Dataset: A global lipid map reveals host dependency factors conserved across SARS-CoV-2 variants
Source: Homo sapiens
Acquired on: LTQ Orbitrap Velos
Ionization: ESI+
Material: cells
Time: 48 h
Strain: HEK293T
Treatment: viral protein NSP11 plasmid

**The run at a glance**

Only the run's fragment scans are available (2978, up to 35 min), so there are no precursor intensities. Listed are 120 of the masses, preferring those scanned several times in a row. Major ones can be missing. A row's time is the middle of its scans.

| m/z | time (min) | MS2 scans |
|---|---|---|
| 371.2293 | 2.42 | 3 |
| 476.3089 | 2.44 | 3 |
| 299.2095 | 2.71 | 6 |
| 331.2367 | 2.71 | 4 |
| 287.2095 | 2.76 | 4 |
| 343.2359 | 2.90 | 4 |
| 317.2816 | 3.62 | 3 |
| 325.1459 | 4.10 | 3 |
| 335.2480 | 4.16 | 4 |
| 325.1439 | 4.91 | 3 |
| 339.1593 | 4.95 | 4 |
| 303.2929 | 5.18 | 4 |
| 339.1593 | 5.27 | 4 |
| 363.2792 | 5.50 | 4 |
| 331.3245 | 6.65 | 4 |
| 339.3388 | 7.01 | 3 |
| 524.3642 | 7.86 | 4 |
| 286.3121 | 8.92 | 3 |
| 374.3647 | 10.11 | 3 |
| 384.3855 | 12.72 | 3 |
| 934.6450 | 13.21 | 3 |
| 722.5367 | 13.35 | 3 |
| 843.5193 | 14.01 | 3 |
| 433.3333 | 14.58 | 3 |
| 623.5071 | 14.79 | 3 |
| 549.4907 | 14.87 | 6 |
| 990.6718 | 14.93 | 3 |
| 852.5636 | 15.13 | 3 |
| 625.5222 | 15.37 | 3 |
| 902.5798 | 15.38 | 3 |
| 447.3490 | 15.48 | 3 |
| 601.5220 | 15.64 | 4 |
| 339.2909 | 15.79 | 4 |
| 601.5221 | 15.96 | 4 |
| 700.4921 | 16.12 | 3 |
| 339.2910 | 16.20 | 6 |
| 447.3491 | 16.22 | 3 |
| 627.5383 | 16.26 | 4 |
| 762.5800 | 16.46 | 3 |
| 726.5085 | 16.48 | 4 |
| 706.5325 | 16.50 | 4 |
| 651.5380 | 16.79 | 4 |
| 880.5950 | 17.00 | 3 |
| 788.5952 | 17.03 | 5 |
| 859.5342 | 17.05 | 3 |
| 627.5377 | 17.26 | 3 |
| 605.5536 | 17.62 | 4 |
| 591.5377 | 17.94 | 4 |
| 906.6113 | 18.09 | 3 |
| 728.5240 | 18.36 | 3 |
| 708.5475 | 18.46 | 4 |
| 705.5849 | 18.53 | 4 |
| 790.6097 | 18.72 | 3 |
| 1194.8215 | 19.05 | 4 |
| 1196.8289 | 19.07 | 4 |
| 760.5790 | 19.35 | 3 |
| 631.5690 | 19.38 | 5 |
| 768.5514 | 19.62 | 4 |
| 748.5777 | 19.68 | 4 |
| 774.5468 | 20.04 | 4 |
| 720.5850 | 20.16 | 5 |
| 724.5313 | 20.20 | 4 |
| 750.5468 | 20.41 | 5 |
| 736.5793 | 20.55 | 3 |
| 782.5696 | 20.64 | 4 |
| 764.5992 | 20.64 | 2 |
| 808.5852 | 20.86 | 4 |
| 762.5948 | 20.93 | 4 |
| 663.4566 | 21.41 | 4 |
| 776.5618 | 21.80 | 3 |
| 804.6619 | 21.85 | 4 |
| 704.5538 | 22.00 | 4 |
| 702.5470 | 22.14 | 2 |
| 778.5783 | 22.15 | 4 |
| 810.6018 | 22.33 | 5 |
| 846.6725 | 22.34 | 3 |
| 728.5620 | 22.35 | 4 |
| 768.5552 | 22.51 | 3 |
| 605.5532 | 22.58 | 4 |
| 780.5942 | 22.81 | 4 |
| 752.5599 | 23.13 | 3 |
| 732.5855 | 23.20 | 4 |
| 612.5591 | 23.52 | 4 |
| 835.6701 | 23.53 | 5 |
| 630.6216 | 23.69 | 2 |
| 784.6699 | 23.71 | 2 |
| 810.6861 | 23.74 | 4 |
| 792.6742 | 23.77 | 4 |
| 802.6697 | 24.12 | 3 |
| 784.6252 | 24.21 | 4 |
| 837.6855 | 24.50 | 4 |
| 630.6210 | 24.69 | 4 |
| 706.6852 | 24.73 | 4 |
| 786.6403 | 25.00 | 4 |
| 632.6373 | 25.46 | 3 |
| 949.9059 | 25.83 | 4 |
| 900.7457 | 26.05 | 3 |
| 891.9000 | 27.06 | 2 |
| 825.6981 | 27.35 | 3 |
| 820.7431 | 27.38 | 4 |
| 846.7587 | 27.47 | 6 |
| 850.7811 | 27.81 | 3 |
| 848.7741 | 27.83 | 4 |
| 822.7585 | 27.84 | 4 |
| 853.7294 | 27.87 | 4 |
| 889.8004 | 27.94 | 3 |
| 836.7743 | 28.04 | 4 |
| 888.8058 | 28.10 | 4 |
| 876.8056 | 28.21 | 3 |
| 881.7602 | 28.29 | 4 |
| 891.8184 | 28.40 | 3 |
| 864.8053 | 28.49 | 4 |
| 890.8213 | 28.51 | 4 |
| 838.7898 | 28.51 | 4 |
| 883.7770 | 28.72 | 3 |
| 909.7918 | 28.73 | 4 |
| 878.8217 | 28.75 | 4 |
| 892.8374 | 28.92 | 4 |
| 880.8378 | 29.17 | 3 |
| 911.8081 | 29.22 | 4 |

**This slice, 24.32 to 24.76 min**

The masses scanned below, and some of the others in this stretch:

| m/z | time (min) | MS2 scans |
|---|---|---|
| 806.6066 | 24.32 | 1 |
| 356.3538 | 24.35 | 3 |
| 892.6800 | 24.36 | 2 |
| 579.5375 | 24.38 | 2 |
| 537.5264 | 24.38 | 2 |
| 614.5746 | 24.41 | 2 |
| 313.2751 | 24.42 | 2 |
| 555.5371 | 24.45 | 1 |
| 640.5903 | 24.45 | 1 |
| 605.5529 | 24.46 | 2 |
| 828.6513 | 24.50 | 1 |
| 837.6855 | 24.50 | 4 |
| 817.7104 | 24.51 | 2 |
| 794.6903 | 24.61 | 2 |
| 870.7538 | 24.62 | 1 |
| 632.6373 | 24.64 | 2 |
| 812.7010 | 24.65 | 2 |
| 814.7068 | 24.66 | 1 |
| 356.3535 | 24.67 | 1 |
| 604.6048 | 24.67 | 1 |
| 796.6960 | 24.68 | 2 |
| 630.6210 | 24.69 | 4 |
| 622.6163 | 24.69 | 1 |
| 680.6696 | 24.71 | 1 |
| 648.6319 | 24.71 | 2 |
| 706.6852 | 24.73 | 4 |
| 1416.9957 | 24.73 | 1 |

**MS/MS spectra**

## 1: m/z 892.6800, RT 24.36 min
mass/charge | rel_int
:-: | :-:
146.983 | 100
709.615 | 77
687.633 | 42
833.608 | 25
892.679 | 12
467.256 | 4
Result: C50H96NNaO8P+; most likely C50H96NO8P as [M+Na]+. No structure assigned. (p = 0.98). Likely class: Glycerophospholipids.
Peaks:
146.983: C2H5NaO4P+
467.256: C23H41NaO6P+
687.633: C45H83O4+
833.608: C47H87NaO8P+ (loss of C3H9N)
892.679: C50H96NNaO8P+ precursor

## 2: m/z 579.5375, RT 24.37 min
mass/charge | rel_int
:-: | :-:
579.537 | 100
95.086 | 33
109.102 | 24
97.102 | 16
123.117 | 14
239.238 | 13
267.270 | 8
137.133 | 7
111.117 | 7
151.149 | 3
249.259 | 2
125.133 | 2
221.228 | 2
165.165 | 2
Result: The ion is C37H71O4+. (p = 1.00). Likely class: Glycerolipids.
Peaks:
95.086: C7H11+
97.102: C7H13+
109.102: C8H13+
111.117: C8H15+
123.117: C9H15+
125.133: C9H17+
137.133: C10H17+
151.149: C11H19+
165.165: C12H21+
221.228: C16H29+
239.238: C16H31O+
249.259: C18H33+
267.270: C18H35O+
579.537: C37H71O4+ precursor

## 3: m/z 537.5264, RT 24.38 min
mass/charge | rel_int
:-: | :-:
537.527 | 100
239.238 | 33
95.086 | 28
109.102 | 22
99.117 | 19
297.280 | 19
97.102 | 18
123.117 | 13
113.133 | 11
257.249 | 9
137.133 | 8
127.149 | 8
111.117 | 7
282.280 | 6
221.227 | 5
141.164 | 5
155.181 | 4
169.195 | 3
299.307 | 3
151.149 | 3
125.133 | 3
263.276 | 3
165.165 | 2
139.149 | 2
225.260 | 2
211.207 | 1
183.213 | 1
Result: Candidate ion formulas, none certain: C35H69O3+, score 0.87. If right, neutral C35H68O3, [M+H]+. Assuming C35H69O3+: assigned product ions: 297.280 C19H37O2+, 257.249 C16H33O2+, 239.238 C16H31O+, 225.260 C16H33+, 221.227 C16H29+, 211.207 C14H27O+, 169.195 C12H25+, 165.165 C12H21+, 155.181 C11H23+, 151.149 C11H19+, 141.164 C10H21+, 139.149 C10H19+, 137.133 C10H17+, 127.149 C9H19+, 125.133 C9H17+, 123.117 C9H15+, 113.133 C8H17+, 111.117 C8H15+, 109.102 C8H13+, 99.117 C7H15+, 97.102 C7H13+, 95.086 C7H11+. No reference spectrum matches.

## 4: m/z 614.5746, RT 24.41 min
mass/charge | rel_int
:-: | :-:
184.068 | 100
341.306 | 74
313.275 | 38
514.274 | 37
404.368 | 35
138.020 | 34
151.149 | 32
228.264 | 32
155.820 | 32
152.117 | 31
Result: Tentative composition C37H76NO5+.

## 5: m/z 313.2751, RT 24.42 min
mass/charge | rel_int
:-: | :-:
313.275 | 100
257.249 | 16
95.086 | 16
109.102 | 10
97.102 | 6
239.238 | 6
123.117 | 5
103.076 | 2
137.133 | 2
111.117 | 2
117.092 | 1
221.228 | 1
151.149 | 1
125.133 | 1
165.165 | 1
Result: The ion is C19H37O3+. (p = 1.00). Likely class: Glycerolipids. Possibly formed in the source.
Peaks:
95.086: C7H11+
97.102: C7H13+
103.076: C5H11O2+
109.102: C8H13+
111.117: C8H15+
117.092: C6H13O2+ (loss of C13H24O)
123.117: C9H15+ (loss of C10H22O3)
125.133: C9H17+ (loss of C10H20O3)
137.133: C10H17+ (loss of C9H20O3)
151.149: C11H19+ (loss of C8H18O3)
165.165: C12H21+ (loss of C7H16O3)
221.228: C16H29+ (loss of C3H8O3)
239.238: C16H31O+ (loss of C3H6O2)
257.249: C16H33O2+ (loss of C3H4O)
313.275: C19H37O3+ precursor

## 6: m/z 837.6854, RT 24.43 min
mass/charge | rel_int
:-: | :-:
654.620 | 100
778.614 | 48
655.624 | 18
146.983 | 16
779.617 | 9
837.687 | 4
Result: C47H95N2NaO6P+; most likely C47H95N2O6P as [M+Na]+. No structure assigned. (p = 0.99). Likely class: Sphingolipids.
Peaks:
146.983: C2H5NaO4P+
778.614: C44H86NNaO6P+ (loss of C3H9N)
837.687: C47H95N2NaO6P+ precursor

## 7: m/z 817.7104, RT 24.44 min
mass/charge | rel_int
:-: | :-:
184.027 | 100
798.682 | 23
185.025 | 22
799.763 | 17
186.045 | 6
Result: Tentative composition C47H96N2O6P+. What was isolated is the M+2 isotope of that ion.

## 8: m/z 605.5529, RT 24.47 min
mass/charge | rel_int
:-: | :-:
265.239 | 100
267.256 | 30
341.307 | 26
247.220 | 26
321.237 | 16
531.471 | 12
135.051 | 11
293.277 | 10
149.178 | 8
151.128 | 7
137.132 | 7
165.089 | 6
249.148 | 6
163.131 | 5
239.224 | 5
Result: Tentative composition C39H73O4+. Some main peaks are unassigned, so the spectrum may be mixed.

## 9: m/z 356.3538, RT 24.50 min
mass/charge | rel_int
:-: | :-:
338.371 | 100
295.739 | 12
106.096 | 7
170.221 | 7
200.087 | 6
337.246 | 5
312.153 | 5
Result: Tentative composition C22H46NO2+. Some main peaks are unassigned, so the spectrum may be mixed.

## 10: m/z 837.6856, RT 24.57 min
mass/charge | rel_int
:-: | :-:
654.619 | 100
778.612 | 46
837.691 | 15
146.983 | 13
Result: Probably SM 42:1;O2, C47H95N2O6P, as [M+Na]+. (p = 0.83).
Peaks:
146.983: C2H5NaO4P+
654.619: C42H81NNaO2+ (loss of C5H14NO4P)
778.612: C44H86NNaO6P+ (loss of C3H9N)
837.691: C47H95N2NaO6P+ precursor

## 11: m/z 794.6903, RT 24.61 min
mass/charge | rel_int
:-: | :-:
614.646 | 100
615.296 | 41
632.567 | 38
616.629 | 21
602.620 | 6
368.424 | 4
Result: Tentative composition C48H92NO7+.

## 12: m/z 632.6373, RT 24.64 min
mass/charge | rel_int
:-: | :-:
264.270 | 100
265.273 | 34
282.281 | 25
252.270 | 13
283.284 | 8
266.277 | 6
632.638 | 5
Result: The fragments point to ceramide: Cer 18:1;O2/24:0, C42H83NO3, [M+H-H2O]+.
Peaks:
252.270: C17H34N+
264.270: C18H34N+
282.281: C18H36NO+
632.638: C42H82NO2+ precursor

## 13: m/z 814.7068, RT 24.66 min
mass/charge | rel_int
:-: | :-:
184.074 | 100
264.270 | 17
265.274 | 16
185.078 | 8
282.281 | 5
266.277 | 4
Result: A weak lead: CerP 48:1;O2, C48H96NO6P, [M+H]+. (p = 0.63).
Peaks:
184.074: C5H15NO4P+
264.270: C18H34N+
282.281: C18H36NO+

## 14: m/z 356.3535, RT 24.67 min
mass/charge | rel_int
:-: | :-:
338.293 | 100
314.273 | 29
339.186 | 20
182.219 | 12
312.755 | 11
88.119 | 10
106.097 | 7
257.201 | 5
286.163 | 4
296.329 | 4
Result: Tentative composition C22H46NO2+. A better scan would help confirm this. Some main peaks are unassigned, so the spectrum may be mixed.

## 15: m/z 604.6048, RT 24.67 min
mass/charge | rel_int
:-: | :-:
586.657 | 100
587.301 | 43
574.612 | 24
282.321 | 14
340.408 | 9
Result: Likely inorganic or metal-containing ion. (p = 0.80)

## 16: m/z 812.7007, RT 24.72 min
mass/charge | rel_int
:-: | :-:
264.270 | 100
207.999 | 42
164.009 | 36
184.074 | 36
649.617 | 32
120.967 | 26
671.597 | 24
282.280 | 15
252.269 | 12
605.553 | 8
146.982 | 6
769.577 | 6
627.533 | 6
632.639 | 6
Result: Fragments are those of a hexosylceramide. Mass fits HexCer 18:1;O2/24:0, C48H93NO8, as [M+H]+.
Peaks:
252.269: C17H34N+
264.270: C18H34N+
282.280: C18H36NO+
605.553: C39H73O4+
632.639: C42H82NO2+ (loss of C6H12O6)
649.617: C42H81O4+ (loss of C6H13NO4)

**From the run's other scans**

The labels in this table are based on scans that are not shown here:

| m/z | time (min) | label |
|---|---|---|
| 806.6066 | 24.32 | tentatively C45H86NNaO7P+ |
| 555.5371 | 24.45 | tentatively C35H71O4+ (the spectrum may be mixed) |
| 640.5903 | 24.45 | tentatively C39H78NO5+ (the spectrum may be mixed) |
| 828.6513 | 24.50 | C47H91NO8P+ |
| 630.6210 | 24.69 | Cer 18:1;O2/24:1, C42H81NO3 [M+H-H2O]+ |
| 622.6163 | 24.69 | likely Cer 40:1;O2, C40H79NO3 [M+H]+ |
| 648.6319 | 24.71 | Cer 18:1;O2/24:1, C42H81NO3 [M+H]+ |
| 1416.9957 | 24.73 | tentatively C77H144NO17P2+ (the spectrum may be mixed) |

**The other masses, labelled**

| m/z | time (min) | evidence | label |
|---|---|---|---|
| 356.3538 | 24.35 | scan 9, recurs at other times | tentatively C22H46NO2+ (the spectrum may be mixed) (perhaps background, or a peak's tail) |
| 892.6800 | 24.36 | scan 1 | probably C50H96NO8P [M+Na]+ |
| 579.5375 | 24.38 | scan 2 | C37H71O4+ |
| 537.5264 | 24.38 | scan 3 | unassigned |
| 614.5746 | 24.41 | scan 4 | tentatively C37H76NO5+ |
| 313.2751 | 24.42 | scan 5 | C19H37O3+ |
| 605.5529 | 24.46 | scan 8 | tentatively C39H73O4+ (the spectrum may be mixed) |
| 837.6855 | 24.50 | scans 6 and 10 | likely SM 42:1;O2, C47H95N2O6P [M+Na]+ |
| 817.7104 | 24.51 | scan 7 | perhaps an isotope peak of C47H96N2O6P+ |
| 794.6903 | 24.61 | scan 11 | tentatively C48H92NO7+ |
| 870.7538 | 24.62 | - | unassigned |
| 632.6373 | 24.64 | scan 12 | Cer 18:1;O2/24:0, C42H83NO3 [M+H-H2O]+ |
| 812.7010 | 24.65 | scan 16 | HexCer 18:1;O2/24:0, C48H93NO8 [M+H]+ |
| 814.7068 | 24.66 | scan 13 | tentatively CerP 48:1;O2, C48H96NO6P [M+H]+ |
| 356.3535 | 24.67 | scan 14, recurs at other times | tentatively C22H46NO2+ (the spectrum may be mixed) (perhaps background, or a peak's tail) |
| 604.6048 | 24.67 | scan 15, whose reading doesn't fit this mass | unassigned |
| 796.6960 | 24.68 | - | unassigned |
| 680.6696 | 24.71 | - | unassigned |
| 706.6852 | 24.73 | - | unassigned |